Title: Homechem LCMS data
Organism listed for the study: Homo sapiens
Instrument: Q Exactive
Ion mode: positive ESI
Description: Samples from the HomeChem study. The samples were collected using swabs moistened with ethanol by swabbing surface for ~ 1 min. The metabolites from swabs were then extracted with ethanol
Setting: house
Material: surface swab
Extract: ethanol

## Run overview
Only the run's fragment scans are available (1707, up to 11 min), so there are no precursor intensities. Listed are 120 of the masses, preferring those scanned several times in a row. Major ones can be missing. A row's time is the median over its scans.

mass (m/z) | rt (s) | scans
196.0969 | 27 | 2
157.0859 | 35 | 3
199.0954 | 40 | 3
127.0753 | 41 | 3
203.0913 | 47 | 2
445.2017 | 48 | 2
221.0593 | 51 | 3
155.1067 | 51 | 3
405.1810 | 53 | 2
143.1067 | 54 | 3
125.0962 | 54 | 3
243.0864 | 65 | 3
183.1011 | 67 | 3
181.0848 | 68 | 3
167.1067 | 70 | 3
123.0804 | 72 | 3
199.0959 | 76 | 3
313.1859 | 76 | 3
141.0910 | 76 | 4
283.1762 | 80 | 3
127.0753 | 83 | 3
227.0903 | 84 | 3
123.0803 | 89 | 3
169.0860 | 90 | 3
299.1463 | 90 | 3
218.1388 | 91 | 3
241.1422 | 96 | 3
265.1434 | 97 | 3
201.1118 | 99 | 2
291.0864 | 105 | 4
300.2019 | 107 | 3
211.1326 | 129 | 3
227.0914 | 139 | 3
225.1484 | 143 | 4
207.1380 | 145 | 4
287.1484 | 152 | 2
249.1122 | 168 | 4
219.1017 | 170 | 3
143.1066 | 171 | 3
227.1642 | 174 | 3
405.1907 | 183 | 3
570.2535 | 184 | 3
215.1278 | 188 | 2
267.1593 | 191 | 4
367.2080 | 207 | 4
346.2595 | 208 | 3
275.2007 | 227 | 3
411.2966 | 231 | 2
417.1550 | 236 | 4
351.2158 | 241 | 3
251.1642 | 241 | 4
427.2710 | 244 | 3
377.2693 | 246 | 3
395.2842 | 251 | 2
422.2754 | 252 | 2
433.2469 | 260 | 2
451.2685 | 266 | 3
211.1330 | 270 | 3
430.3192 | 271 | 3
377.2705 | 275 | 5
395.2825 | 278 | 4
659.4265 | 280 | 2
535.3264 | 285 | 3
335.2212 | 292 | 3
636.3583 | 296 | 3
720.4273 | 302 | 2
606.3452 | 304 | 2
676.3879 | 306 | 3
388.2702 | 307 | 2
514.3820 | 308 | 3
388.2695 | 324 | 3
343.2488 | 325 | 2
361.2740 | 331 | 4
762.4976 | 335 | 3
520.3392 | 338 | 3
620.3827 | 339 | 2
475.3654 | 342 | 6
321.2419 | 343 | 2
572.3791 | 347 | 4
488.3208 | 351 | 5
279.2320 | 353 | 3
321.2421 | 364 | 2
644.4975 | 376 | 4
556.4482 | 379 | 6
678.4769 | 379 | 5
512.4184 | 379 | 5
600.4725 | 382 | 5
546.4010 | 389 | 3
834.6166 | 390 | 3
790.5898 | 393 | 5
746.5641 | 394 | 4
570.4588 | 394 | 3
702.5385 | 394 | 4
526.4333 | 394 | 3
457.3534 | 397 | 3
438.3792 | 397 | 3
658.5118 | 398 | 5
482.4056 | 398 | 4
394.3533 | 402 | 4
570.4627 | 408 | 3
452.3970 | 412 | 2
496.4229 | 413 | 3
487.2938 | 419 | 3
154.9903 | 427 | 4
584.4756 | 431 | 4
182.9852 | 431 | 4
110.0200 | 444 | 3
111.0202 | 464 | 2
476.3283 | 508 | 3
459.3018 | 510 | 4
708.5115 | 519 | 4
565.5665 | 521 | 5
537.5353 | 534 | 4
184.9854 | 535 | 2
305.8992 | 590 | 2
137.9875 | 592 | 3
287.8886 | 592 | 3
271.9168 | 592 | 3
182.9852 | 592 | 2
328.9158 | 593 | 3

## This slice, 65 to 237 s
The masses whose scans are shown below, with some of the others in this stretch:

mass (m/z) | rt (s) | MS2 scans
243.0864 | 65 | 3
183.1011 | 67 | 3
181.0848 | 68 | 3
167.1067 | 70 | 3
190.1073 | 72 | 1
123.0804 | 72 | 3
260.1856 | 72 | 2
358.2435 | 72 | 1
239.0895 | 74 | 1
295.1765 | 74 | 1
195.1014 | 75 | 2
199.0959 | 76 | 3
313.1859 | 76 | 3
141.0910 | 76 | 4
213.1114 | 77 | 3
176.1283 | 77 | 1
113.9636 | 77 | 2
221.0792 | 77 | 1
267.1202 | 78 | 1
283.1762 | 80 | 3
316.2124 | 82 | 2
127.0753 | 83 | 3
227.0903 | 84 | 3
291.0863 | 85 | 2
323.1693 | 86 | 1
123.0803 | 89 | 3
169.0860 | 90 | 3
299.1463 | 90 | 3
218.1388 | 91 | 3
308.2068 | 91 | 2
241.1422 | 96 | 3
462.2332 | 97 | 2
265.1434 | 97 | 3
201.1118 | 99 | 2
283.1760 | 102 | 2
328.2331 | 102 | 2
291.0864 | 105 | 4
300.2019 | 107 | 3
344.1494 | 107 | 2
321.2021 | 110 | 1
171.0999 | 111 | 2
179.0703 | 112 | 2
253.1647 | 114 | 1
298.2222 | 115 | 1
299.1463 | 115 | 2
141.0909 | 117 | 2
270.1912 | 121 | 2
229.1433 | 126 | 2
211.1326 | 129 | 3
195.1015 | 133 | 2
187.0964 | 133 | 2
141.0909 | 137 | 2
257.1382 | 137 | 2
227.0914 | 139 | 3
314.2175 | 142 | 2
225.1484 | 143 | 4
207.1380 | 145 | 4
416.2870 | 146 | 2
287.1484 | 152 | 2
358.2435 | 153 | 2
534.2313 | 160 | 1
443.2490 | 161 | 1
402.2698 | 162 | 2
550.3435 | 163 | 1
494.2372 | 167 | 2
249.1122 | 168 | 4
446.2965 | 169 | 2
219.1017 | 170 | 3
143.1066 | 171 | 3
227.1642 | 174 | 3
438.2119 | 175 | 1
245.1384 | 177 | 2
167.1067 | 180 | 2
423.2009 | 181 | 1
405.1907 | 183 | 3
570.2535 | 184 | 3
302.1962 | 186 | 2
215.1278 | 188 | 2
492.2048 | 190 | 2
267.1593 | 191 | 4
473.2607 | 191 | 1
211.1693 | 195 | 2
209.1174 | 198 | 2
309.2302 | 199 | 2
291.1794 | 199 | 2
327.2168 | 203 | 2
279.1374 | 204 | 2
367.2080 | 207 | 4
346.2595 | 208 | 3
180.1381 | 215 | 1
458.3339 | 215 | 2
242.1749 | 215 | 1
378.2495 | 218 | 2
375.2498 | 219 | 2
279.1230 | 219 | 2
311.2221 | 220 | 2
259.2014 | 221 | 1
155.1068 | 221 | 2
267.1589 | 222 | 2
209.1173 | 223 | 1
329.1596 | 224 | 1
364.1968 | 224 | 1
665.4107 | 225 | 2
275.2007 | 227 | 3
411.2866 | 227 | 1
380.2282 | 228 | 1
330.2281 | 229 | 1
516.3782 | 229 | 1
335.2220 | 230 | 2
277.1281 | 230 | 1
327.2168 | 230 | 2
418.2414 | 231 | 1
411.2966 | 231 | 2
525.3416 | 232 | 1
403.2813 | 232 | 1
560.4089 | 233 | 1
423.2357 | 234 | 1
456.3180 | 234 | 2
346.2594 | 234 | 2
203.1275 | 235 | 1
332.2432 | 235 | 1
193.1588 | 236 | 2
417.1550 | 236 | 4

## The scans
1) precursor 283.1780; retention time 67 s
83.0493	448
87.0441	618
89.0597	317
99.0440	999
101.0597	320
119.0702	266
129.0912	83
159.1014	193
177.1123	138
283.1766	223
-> Fragments with one fitting formula: 119.0702 C5H11O3+, 89.0597 C4H9O2+, 83.0493 C5H7O+. Commonly read as 89.0597 (polyethylene glycol unit), though other structures fit.

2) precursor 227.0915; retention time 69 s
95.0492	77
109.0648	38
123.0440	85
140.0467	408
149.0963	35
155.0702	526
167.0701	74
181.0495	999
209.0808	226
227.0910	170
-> [M+H]+ of C11H14O5; a weak lead is COc1cc(C(=O)CCO)cc(OC)c1O or something close to it. Likely class: Organooxygen compounds.
Assigned peaks:
95.0492 = C6H7O+
123.0440 = C7H7O2+
140.0467 = C7H8O3+•
155.0702 = C8H11O3+ (loss of C3H4O2)
167.0701 = C9H11O3+ (loss of C2H4O2)
181.0495 = C9H9O4+ (loss of C2H6O)
209.0808 = C11H13O4+ (loss of H2O)
227.0910 = C11H15O5+ precursor
Ranked candidates for C11H14O5 [M+H]+:
COc1cc(C(=O)CCO)cc(OC)c1O: 0.40
other: 0.60

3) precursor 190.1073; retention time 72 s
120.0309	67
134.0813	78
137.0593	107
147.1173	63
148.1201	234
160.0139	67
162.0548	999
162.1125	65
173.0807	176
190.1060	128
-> Tentative composition C8H16NO4+. This scan alone may not settle the call.

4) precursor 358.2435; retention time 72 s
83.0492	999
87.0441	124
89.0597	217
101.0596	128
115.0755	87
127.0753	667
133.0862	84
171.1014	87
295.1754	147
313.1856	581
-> Tentative composition C15H36NO8+.
Assigned peaks:
83.0492 = C5H7O+
87.0441 = C4H7O2+
89.0597 = C4H9O2+
101.0596 = C5H9O2+
115.0755 = C6H11O2+
127.0753 = C7H11O2+
133.0862 = C6H13O3+
171.1014 = C9H15O3+
295.1754 = C13H27O7+
313.1856 = C13H29O8+ (loss of C2H7N)

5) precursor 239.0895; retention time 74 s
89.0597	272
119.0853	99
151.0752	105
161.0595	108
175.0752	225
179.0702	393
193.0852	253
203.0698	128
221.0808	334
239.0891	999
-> Ion C10H16NaO5+, likely [M+Na]+ of C10H16O5; structure open. This scan alone may not settle the call.
Assigned peaks:
89.0597 = C4H9O2+
119.0853 = C9H11+
151.0752 = C9H11O2+
161.0595 = C10H9O2+
179.0702 = C10H11O3+
239.0891 = C10H16NaO5+ precursor

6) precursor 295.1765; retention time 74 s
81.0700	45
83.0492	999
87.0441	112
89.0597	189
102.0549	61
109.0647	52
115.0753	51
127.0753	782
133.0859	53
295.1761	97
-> Ion C13H27O7+, likely [M+H]+ of C13H26O7; structure open.
Assigned peaks:
81.0700 = C6H9+
83.0492 = C5H7O+
87.0441 = C4H7O2+
89.0597 = C4H9O2+
109.0647 = C7H9O+
115.0753 = C6H11O2+
127.0753 = C7H11O2+
133.0859 = C6H13O3+
295.1761 = C13H27O7+ precursor

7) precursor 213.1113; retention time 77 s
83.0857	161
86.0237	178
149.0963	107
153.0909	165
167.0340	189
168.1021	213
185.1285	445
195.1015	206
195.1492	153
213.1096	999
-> Neutral losses: H2O to 195.1015, C2H4O2 to 153.0909, CH2O2 + H2O to 149.0963. Fragments with one fitting formula: 149.0963 C10H13O+, 83.0857 C6H11+.

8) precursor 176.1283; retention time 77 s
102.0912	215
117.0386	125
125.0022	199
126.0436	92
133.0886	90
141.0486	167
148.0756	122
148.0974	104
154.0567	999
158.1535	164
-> Composition C8H18NO3+; not identified further. This scan alone may not settle the call.

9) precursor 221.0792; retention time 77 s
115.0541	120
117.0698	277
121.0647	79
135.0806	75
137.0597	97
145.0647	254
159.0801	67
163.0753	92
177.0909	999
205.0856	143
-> Tentative composition C10H14NaO4+. This ion alone may not settle the call.

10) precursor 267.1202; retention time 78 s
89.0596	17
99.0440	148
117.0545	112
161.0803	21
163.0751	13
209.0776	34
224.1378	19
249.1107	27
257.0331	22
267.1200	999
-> Tentative composition C12H20NaO5+. This ion alone may not settle the call.
Assigned peaks:
89.0596 = C4H9O2+
99.0440 = C5H7O2+
117.0545 = C5H9O3+
161.0803 = C7H13O4+
163.0751 = C10H11O2+
209.0776 = C9H14NaO4+ (loss of C3H6O)
249.1107 = C12H18NaO4+ (loss of H2O)
267.1200 = C12H20NaO5+ precursor

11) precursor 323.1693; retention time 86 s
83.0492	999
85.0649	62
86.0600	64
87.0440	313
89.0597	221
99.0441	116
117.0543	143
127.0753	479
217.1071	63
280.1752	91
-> Tentative composition C14H27O8+.
Assigned peaks:
83.0492 = C5H7O+
85.0649 = C5H9O+
87.0440 = C4H7O2+
89.0597 = C4H9O2+
99.0441 = C5H7O2+
117.0543 = C5H9O3+
127.0753 = C7H11O2+
217.1071 = C10H17O5+
Ranked candidates for C14H26O8 [M+H]+:
CCC1CC(O)C(O)C(OCC2OC(C)C(O)C(O)C2O)O1: 0.05
COC1CC(O)OC(C)C1OC1OC(C)C(O)C(OC)C1O: 0.03
CC1OC(C)C(OC2OC(CO)C(O)C(O)C2C)C(O)C1O: 0.03
other: 0.89

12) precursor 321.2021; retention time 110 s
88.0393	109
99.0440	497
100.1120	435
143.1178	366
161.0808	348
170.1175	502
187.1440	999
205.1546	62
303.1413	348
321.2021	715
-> Ion C14H29N2O6+, likely [M+H]+ of C14H28N2O6; structure open.
Assigned peaks:
88.0393 = C3H6NO2+
99.0440 = C5H7O2+
100.1120 = C6H14N+
143.1178 = C7H15N2O+
161.0808 = C7H13O4+
170.1175 = C9H16NO2+
187.1440 = C9H19N2O2+
205.1546 = C9H21N2O3+
321.2021 = C14H29N2O6+ precursor

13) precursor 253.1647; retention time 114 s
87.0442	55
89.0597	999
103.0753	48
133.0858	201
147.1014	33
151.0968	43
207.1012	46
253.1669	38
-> Level 3: related to the [M+H]+ ion of Tetraethyleneglycol monobutyl ether, CCCCOCCOCCOCCOCCO, with +O -CH2 (+1.9793 Da). Formula C11H24O6, [M+H]+. Treat the relationship as a lead only.
Assigned peaks:
87.0442 = C4H7O2+
89.0597 = C4H9O2+
103.0753 = C5H11O2+
133.0858 = C6H13O3+
147.1014 = C7H15O3+
151.0968 = C6H15O4+
253.1669 = C11H25O6+ precursor

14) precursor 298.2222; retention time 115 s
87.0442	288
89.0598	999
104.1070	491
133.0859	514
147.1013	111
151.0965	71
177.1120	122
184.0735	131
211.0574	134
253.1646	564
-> Composition C13H32NO6+; not identified further.
Assigned peaks:
87.0442 = C4H7O2+
89.0598 = C4H9O2+
133.0859 = C6H13O3+
147.1013 = C7H15O3+
151.0965 = C6H15O4+
253.1646 = C11H25O6+ (loss of C2H7N)

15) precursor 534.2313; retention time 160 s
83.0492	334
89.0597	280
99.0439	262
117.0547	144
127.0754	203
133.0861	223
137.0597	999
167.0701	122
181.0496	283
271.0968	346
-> Ion C27H36NO10+, likely [M+NH4]+ of C27H32O10; structure open.
Assigned peaks:
83.0492 = C5H7O+
89.0597 = C4H9O2+
99.0439 = C5H7O2+
117.0547 = C5H9O3+
127.0754 = C7H11O2+
133.0861 = C6H13O3+
137.0597 = C8H9O2+
167.0701 = C9H11O3+
181.0496 = C9H9O4+
271.0968 = C16H15O4+
Ranked candidates for C27H32O10 [M+NH4]+:
COc1cc(C(O)C(CO)Oc2ccc(C(O)C(CO)c3ccc(O)c(OC)c3)cc2OC)ccc1O: 0.32
COc1cc(C(O)C(CO)Oc2ccc(C(O)C(CO)Oc3ccccc3OC)cc2OC)ccc1O: 0.06
other: 0.62

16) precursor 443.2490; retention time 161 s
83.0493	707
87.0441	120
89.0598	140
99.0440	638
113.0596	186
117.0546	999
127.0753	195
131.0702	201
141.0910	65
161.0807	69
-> Tentative composition C19H39O11+.
Assigned peaks:
83.0493 = C5H7O+
87.0441 = C4H7O2+
89.0598 = C4H9O2+
99.0440 = C5H7O2+
113.0596 = C6H9O2+
117.0546 = C5H9O3+
127.0753 = C7H11O2+
131.0702 = C6H11O3+
141.0910 = C8H13O2+
161.0807 = C7H13O4+
Ranked candidates for C19H38O11 [M+H]+:
O=C(O)CCOCCOCCOCCOCCOCCOCCOCCOCCO: 0.11
other: 0.89

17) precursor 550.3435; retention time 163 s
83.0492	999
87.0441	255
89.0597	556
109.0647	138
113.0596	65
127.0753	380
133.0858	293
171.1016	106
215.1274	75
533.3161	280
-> Ion C23H52NO13+, likely [M+NH4]+ of C23H48O13; structure open.
Assigned peaks:
83.0492 = C5H7O+
87.0441 = C4H7O2+
89.0597 = C4H9O2+
109.0647 = C7H9O+
113.0596 = C6H9O2+
127.0753 = C7H11O2+
133.0858 = C6H13O3+
171.1016 = C9H15O3+
215.1274 = C11H19O4+
533.3161 = C23H49O13+ (loss of NH3)
Ranked candidates for C23H48O13 [M+NH4]+:
OCCOCCOCCOCCOCCOCC(O)COCCOCCOCCOCCOCCO (in silico): 0.08
OCCOCCOCCOCCOCCOCC(O)CC(O)COCCOCCOCCOCCO (in silico): 0.06
other: 0.86

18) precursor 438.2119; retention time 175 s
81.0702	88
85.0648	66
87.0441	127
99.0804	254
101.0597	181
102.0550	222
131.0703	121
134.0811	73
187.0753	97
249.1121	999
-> Composition C22H32NO8+; not identified further.
Assigned peaks:
81.0702 = C6H9+
85.0648 = C5H9O+
87.0441 = C4H7O2+
99.0804 = C6H11O+
101.0597 = C5H9O2+
131.0703 = C6H11O3+
187.0753 = C12H11O2+
249.1121 = C14H17O4+

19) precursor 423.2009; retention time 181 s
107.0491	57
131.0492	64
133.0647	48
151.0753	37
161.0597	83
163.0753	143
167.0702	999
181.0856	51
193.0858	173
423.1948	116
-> Composition C22H31O8+; not identified further. Likely class: Dibenzylbutane lignans.
Assigned peaks:
107.0491 = C7H7O+
131.0492 = C9H7O+
133.0647 = C9H9O+
161.0597 = C10H9O2+
163.0753 = C10H11O2+
167.0702 = C9H11O3+
181.0856 = C10H13O3+
193.0858 = C11H13O3+

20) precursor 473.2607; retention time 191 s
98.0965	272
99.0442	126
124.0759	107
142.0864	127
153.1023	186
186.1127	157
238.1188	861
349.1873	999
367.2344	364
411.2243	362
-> Ion C21H37N4O8+, likely [M+H]+ of C21H36N4O8; structure open.
Assigned peaks:
98.0965 = C6H12N+
99.0442 = C5H7O2+
124.0759 = C7H10NO+
142.0864 = C7H12NO2+
153.1023 = C8H13N2O+
186.1127 = C9H16NO3+
238.1188 = C11H16N3O3+
349.1873 = C16H29O8+
367.2344 = C18H31N4O4+
411.2243 = C19H31N4O6+ (loss of C2H6O2)

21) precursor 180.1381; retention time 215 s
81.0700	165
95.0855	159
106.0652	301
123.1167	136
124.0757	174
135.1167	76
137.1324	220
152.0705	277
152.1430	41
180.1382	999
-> Composition C11H18NO+; not identified further.
Assigned peaks:
81.0700 = C6H9+ (loss of C5H9NO)
95.0855 = C7H11+ (loss of C4H7NO)
106.0652 = C7H8N+ (loss of C4H10O)
123.1167 = C9H15+ (loss of C2H3NO)
124.0757 = C7H10NO+ (loss of C4H8)
135.1167 = C10H15+ (loss of CH3NO)
137.1324 = C10H17+ (loss of HNCO)
152.1430 = C10H18N+ (loss of CO)
180.1382 = C11H18NO+ precursor

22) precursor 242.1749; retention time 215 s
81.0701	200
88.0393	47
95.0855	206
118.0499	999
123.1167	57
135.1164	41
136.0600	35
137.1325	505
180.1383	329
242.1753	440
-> Composition C13H24NO3+; not identified further.
Assigned peaks:
81.0701 = C6H9+
88.0393 = C3H6NO2+
95.0855 = C7H11+
118.0499 = C4H8NO3+
123.1167 = C9H15+
135.1164 = C10H15+
137.1325 = C10H17+
180.1383 = C11H18NO+ (loss of C2H6O2)
242.1753 = C13H24NO3+ precursor

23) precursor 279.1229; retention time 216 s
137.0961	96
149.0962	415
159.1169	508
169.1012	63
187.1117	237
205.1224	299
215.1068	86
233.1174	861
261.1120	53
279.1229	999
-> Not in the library, but it fragments like 8,9-epoxy-14-oxo-germacra-1,10E,4,5Z,7,11-trienolide (C=C1C(=O)OC2C=C(C)CCC=C(C=O)C3OC3C12) offset by +18.0106 = +H2O. Ion formula C15H19O5+. Treat the relationship as a lead only.
Assigned peaks:
149.0962 = C10H13O+
159.1169 = C12H15+
169.1012 = C13H13+
187.1117 = C13H15O+ (loss of C2H4O4)
205.1224 = C13H17O2+ (loss of C2H2O3)
215.1068 = C14H15O2+ (loss of CH2O2 + H2O)
233.1174 = C14H17O3+ (loss of CH2O2)
261.1120 = C15H17O4+ (loss of H2O)
279.1229 = C15H19O5+ precursor

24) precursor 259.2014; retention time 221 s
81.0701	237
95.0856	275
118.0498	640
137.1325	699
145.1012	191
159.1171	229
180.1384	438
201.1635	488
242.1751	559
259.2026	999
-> Tentative composition C13H27N2O3+.
Assigned peaks:
81.0701 = C6H9+
95.0856 = C7H11+
118.0498 = C4H8NO3+
137.1325 = C10H17+
145.1012 = C11H13+
159.1171 = C12H15+
180.1384 = C11H18NO+
242.1751 = C13H24NO3+ (loss of NH3)
259.2026 = C13H27N2O3+ precursor

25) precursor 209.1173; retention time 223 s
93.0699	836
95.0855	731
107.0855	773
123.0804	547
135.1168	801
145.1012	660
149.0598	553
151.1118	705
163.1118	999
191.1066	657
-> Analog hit: 8-[3-oxo-2-[(E)-pent-2-enyl]cyclopenten-1-yl]octanoic acid | CCC=CCC1=C(CCCCCCCC(=O)O)CCC1=O | [M+H]+ | delta -84.0939 | -C6H12. Ion C12H17O3+, neutral C12H16O3. Treat the relationship as a lead only.
Assigned peaks:
93.0699 = C7H9+
95.0855 = C7H11+
107.0855 = C8H11+
123.0804 = C8H11O+ (loss of C4H6O2)
135.1168 = C10H15+ (loss of C2H2O3)
145.1012 = C11H13+ (loss of CH2O2 + H2O)
149.0598 = C9H9O2+ (loss of C3H8O)
163.1118 = C11H15O+ (loss of CH2O2)
191.1066 = C12H15O2+ (loss of H2O)

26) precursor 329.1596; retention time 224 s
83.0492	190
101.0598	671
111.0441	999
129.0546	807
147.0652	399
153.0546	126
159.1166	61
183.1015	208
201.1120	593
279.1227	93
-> Composition C16H25O7+; not identified further.
Assigned peaks:
83.0492 = C5H7O+
101.0598 = C5H9O2+
111.0441 = C6H7O2+
129.0546 = C6H9O3+
147.0652 = C6H11O4+
153.0546 = C8H9O3+
159.1166 = C12H15+
183.1015 = C10H15O3+
201.1120 = C10H17O4+
279.1227 = C15H19O5+
Ranked candidates for C16H26O8 [M+H-H2O]+:
6-[4-(5-carboxypentanoyloxy)butoxy]-6-oxohexanoic acid, O=C(O)CCCCC(=O)OCCCCOC(=O)CCCCC(=O)O: 0.31
6-[3-(5-carboxypentanoyloxy)butoxy]-6-oxohexanoic acid, CC(CCOC(=O)CCCCC(=O)O)OC(=O)CCCCC(=O)O: 0.12
CC(COC(=O)CCCCC(=O)O)COC(=O)CCCCC(=O)O: 0.12
other: 0.45

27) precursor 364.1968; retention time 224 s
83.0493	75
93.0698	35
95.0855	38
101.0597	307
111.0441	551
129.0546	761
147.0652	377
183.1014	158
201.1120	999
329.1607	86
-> [M+NH4]+ of C16H26O8; best candidate, uncertain: 6-[4-(5-carboxypentanoyloxy)butoxy]-6-oxohexanoic acid, O=C(O)CCCCC(=O)OCCCCOC(=O)CCCCC(=O)O.
Assigned peaks:
83.0493 = C5H7O+
101.0597 = C5H9O2+
111.0441 = C6H7O2+
129.0546 = C6H9O3+
147.0652 = C6H11O4+
183.1014 = C10H15O3+
201.1120 = C10H17O4+
329.1607 = C16H25O7+ (loss of H2O + NH3)
Ranked candidates for C16H26O8 [M+NH4]+:
6-[4-(5-carboxypentanoyloxy)butoxy]-6-oxohexanoic acid, O=C(O)CCCCC(=O)OCCCCOC(=O)CCCCC(=O)O: 0.62
6-[3-(5-carboxypentanoyloxy)butoxy]-6-oxohexanoic acid, CC(CCOC(=O)CCCCC(=O)O)OC(=O)CCCCC(=O)O: 0.15
other: 0.23

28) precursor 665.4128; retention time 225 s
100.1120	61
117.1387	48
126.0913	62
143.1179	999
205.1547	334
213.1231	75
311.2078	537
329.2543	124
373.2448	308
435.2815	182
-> Fragments with one fitting formula: 143.1179 C7H15N2O+, 126.0913 C7H12NO+, 100.1120 C6H14N+. Formula candidates: C34H57N4O9+ 0.09.

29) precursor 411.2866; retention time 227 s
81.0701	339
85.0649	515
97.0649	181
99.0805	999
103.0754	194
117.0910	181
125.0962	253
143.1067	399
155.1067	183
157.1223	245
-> Fragments with one fitting formula: 157.1223 C9H17O2+, 155.1067 C9H15O2+, 143.1067 C8H15O2+, 125.0962 C8H13O+, 117.0910 C6H13O2+, 103.0754 C5H11O2+, 99.0805 C6H11O+, 97.0649 C6H9O+, 85.0649 C5H9O+, 81.0701 C6H9+. Formula candidates: C22H39N2O5+ 0.23; C20H44O6P+ 0.19.

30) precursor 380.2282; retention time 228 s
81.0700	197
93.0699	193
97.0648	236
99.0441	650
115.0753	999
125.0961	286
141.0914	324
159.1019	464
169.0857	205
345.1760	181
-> Ion C17H34NO8+, likely [M+NH4]+ of C17H30O8; structure open.
Assigned peaks:
81.0700 = C6H9+
93.0699 = C7H9+
97.0648 = C6H9O+
99.0441 = C5H7O2+
115.0753 = C6H11O2+
125.0961 = C8H13O+
141.0914 = C8H13O2+
159.1019 = C8H15O3+
169.0857 = C9H13O3+

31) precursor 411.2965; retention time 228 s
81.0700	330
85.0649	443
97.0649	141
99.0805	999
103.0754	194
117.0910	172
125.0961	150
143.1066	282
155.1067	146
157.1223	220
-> Tentative composition C20H43O8+. This scan alone may not settle the call.
Assigned peaks:
81.0700 = C6H9+
85.0649 = C5H9O+
97.0649 = C6H9O+
99.0805 = C6H11O+
103.0754 = C5H11O2+
117.0910 = C6H13O2+
125.0961 = C8H13O+
143.1066 = C8H15O2+
155.1067 = C9H15O2+
157.1223 = C9H17O2+

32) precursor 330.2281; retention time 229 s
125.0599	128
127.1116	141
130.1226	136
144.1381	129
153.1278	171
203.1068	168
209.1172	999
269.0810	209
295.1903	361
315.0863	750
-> Composition C17H32NO5+; not identified further. This scan alone may not settle the call. Some main peaks are unassigned, so the spectrum may be mixed.

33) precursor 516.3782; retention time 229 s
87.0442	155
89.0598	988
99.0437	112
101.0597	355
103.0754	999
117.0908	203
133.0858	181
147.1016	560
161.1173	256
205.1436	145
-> Fragments with one fitting formula: 161.1173 C8H17O3+, 147.1016 C7H15O3+, 133.0858 C6H13O3+, 103.0754 C5H11O2+, 101.0597 C5H9O2+, 89.0598 C4H9O2+, 87.0442 C4H7O2+. Commonly read as 133.0858 (polyethylene glycol unit), 89.0598 (polyethylene glycol unit), though other structures fit.

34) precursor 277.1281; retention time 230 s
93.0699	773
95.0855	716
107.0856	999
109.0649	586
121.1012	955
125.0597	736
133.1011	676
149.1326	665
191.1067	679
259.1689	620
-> Likely Triethyl citrate, CCOC(=O)CC(O)(CC(=O)OCC)C(=O)OCC (C12H20O7, [M+H]+). This scan alone may not settle the call.
Assigned peaks:
93.0699 = C7H9+
95.0855 = C7H11+
107.0856 = C8H11+
109.0649 = C7H9O+
121.1012 = C9H13+
125.0597 = C7H9O2+
133.1011 = C10H13+
Ranked candidates for C12H20O7 [M+H]+:
Triethyl citrate, CCOC(=O)CC(O)(CC(=O)OCC)C(=O)OCC: 0.73
diethyl 3-hydroxy-3-(2-methoxyacetyl)pentanedioate, CCOC(=O)CC(O)(CC(=O)OCC)C(=O)COC: 0.03
other: 0.24

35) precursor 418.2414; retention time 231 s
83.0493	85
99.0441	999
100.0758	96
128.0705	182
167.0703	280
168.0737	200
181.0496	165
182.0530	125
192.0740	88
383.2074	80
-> Fragments with one fitting formula: 128.0705 C6H10NO2+, 100.0758 C5H10NO+, 99.0441 C5H7O2+, 83.0493 C5H7O+.

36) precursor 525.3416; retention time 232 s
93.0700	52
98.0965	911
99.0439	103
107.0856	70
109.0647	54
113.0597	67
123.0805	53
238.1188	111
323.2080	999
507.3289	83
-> Fragments with one fitting formula: 123.0805 C8H11O+, 113.0597 C6H9O2+, 109.0647 C7H9O+, 107.0856 C8H11+, 99.0439 C5H7O2+, 98.0965 C6H12N+, 93.0700 C7H9+.

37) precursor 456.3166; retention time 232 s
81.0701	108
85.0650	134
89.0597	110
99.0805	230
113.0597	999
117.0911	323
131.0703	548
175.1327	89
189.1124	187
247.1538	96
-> Ion C21H46NO9+, likely [M+NH4]+ of C21H42O9; structure open. This scan alone may not settle the call.
Assigned peaks:
81.0701 = C6H9+
85.0650 = C5H9O+
89.0597 = C4H9O2+
99.0805 = C6H11O+
113.0597 = C6H9O2+
117.0911 = C6H13O2+
131.0703 = C6H11O3+
175.1327 = C9H19O3+
189.1124 = C9H17O4+
247.1538 = C12H23O5+

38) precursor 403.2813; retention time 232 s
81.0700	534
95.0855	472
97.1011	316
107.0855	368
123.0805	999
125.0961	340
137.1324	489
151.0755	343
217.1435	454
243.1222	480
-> Tentative composition C23H40NaO4+. The call may need more than this one scan.
Assigned peaks:
81.0700 = C6H9+
95.0855 = C7H11+
97.1011 = C7H13+
107.0855 = C8H11+
123.0805 = C8H11O+
125.0961 = C8H13O+
137.1324 = C10H17+
151.0755 = C9H11O2+
217.1435 = C11H21O4+
Ranked candidates for C23H40O4 [M+Na]+:
CC1(C)OCC(C2(C)CCC3C(C)(CCC4C(C)(C)C(O)CCC34C)O2)O1: 0.09
CC1CCC2C3(C)COC(C)(C)OC3CCC2(C)C12CCC(C)(CCO)O2 (in silico): 0.03
other: 0.88

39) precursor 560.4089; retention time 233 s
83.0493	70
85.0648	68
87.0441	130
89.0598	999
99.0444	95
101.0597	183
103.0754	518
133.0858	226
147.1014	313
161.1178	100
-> Fragments with one fitting formula: 161.1178 C8H17O3+, 147.1014 C7H15O3+, 133.0858 C6H13O3+, 103.0754 C5H11O2+, 101.0597 C5H9O2+, 99.0444 C5H7O2+, 89.0598 C4H9O2+, 87.0441 C4H7O2+, 85.0648 C5H9O+, 83.0493 C5H7O+. Commonly read as 133.0858 (polyethylene glycol unit), 89.0598 (polyethylene glycol unit), though other structures fit. Formula candidates: C30H59NO6P+ 0.41.

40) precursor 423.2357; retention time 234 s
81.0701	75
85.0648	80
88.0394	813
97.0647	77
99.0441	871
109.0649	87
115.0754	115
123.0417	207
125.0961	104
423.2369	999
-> Tentative composition C21H36NaO7+. The call may need more than this one scan.
Assigned peaks:
81.0701 = C6H9+
85.0648 = C5H9O+
97.0647 = C6H9O+
99.0441 = C5H7O2+
109.0649 = C7H9O+
115.0754 = C6H11O2+
123.0417 = C5H8NaO2+
125.0961 = C8H13O+
423.2369 = C21H36NaO7+ precursor

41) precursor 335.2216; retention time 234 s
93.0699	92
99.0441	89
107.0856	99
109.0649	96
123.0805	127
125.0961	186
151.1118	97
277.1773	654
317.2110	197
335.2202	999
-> Composition C20H31O4+; not identified further. This scan alone may not settle the call.
Assigned peaks:
93.0699 = C7H9+
99.0441 = C5H7O2+
107.0856 = C8H11+
109.0649 = C7H9O+
123.0805 = C8H11O+
125.0961 = C8H13O+
151.1118 = C10H15O+
317.2110 = C20H29O3+ (loss of H2O)
335.2202 = C20H31O4+ precursor

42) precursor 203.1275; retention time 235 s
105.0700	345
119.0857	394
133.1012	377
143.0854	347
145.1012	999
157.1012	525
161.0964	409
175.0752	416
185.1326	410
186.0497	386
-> Tentative composition C10H19O4+. This scan alone may not settle the call.

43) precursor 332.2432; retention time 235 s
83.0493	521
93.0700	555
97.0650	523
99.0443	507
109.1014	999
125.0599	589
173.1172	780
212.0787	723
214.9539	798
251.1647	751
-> Ion C17H34NO5+, likely [M+NH4]+ of C17H30O5; structure open.
Assigned peaks:
83.0493 = C5H7O+
93.0700 = C7H9+
97.0650 = C6H9O+
99.0443 = C5H7O2+
109.1014 = C8H13+
125.0599 = C7H9O2+
173.1172 = C9H17O3+
251.1647 = C15H23O3+
Ranked candidates for C17H30O5 [M+NH4]+:
CCOC(=O)C=C(C)CCC(O)C1(C)CCC(C(C)(C)O)O1: 0.19
other: 0.81

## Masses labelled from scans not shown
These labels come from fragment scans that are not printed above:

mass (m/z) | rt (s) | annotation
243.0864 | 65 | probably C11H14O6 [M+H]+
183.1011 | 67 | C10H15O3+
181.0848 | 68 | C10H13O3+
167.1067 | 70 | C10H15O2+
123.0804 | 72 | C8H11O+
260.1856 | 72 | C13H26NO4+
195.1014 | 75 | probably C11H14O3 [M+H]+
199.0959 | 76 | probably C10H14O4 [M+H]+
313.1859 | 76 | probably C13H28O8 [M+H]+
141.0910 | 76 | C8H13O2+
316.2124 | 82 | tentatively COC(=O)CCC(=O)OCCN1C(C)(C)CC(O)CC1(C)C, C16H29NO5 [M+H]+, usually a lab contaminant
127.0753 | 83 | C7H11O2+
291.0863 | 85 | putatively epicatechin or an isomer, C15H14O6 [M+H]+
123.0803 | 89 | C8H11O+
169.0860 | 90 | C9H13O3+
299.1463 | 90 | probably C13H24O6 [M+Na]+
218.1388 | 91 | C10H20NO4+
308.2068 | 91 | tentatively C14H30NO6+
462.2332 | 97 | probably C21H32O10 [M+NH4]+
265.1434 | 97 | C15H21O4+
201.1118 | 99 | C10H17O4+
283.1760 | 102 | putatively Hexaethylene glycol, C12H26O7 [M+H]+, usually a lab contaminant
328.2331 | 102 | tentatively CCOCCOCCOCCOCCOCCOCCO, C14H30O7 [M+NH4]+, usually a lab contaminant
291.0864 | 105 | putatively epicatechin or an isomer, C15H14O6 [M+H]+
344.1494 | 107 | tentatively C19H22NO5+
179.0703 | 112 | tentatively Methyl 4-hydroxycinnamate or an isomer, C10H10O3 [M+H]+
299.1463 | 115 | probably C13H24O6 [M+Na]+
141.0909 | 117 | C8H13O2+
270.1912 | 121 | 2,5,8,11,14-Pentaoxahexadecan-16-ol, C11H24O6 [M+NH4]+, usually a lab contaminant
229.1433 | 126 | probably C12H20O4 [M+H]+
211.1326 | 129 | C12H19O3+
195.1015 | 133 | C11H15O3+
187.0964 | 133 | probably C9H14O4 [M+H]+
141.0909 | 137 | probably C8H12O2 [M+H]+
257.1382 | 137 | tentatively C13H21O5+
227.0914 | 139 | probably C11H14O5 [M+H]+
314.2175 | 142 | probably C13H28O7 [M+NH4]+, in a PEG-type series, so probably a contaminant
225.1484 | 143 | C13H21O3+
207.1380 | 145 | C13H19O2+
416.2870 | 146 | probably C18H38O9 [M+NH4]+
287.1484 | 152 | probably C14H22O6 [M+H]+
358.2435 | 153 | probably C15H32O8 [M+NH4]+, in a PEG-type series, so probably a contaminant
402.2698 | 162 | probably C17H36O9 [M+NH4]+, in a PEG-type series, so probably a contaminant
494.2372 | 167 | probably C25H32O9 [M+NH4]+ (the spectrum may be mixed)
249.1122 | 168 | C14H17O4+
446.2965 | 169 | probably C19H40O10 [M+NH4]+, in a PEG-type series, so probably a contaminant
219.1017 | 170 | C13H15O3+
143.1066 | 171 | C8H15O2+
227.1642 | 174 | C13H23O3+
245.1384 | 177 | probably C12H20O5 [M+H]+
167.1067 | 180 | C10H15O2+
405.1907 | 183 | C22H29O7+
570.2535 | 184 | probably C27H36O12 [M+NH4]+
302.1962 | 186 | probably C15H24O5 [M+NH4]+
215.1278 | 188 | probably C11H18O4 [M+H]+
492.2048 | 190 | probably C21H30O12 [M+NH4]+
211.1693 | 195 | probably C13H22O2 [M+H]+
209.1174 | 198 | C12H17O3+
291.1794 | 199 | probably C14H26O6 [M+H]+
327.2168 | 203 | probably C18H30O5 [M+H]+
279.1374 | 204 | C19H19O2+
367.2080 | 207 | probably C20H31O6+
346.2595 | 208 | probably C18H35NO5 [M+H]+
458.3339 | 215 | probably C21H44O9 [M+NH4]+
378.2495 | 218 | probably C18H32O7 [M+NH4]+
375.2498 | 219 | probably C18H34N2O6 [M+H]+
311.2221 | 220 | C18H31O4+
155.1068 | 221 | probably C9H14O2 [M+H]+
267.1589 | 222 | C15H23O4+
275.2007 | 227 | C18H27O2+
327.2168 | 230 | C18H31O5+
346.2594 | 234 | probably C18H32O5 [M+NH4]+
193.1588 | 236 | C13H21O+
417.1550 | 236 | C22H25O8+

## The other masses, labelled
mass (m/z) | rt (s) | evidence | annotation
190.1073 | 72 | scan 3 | tentatively C8H16NO4+
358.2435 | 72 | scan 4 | tentatively C15H36NO8+
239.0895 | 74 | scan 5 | probably C10H16O5 [M+Na]+
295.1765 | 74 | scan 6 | probably C13H26O7 [M+H]+
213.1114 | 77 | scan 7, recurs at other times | unassigned (perhaps background, or a peak's tail)
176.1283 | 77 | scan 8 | probably C8H18NO3+
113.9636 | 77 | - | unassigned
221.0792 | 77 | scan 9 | tentatively C10H14NaO4+
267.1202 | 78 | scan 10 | tentatively C12H20NaO5+
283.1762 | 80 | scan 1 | unassigned
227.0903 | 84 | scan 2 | tentatively COc1cc(C(=O)CCO)cc(OC)c1O or an isomer, C11H14O5 [M+H]+
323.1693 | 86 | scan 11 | tentatively C14H27O8+
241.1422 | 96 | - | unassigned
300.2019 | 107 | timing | probably [M+NH4]+ of the molecule that gives 283.1760 (putatively Hexaethylene glycol), usually a lab contaminant
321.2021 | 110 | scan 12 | probably C14H28N2O6 [M+H]+
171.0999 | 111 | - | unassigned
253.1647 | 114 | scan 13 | probably C11H24O6 [M+H]+, in a PEG-type series, so probably a contaminant
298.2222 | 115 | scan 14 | C13H32NO6+
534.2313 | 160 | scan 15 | probably C27H32O10 [M+NH4]+
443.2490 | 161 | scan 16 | tentatively C19H39O11+
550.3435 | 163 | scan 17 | probably C23H48O13 [M+NH4]+
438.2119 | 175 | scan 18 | C22H32NO8+
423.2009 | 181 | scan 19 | C22H31O8+
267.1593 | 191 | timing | probably [M+H-H2O]+ of the molecule that gives 302.1962 (C15H24O5)
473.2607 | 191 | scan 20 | probably C21H36N4O8 [M+H]+
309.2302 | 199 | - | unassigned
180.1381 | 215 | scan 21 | C11H18NO+
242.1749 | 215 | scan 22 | C13H24NO3+
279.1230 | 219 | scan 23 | C15H19O5+
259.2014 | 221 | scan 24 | tentatively C13H27N2O3+
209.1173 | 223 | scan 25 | probably C12H16O3 [M+H]+
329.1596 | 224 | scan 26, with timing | probably [M+H-H2O]+ of the molecule that gives 364.1968 (C16H26O8), usually a lab contaminant
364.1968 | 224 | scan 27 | tentatively 6-[4-(5-carboxypentanoyloxy)butoxy]-6-oxohexanoic acid, C16H26O8 [M+NH4]+, usually a lab contaminant
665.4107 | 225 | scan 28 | unassigned
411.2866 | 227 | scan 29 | unassigned
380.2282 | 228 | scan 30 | probably C17H30O8 [M+NH4]+
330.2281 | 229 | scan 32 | probably C17H32NO5+ (the spectrum may be mixed)
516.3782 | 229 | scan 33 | unassigned
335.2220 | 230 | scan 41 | probably C20H31O4+
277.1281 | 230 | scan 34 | likely Triethyl citrate, C12H20O7 [M+H]+, usually a lab contaminant
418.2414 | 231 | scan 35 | unassigned
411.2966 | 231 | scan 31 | tentatively C20H43O8+
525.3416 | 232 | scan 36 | unassigned
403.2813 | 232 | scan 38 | tentatively C23H40NaO4+
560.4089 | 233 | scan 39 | unassigned
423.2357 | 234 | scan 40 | tentatively C21H36NaO7+
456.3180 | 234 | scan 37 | probably C21H42O9 [M+NH4]+
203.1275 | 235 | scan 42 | tentatively C10H19O4+
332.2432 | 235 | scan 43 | probably C17H30O5 [M+NH4]+

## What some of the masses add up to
- At 102 s, 2 masses probably come from one molecule, putatively Hexaethylene glycol (C12H26O7), usually a lab contaminant: 283.1760 [M+H]+ and 300.2019 [M+NH4]+.
- At 186 s, 2 masses probably come from one molecule, C15H24O5: 302.1962 [M+NH4]+ and 267.1593 [M+H-H2O]+.
- At 224 s, 2 masses probably come from one molecule, tentatively 6-[4-(5-carboxypentanoyloxy)butoxy]-6-oxohexanoic acid (C16H26O8), usually a lab contaminant: 364.1968 [M+NH4]+ and 329.1596 [M+H-H2O]+.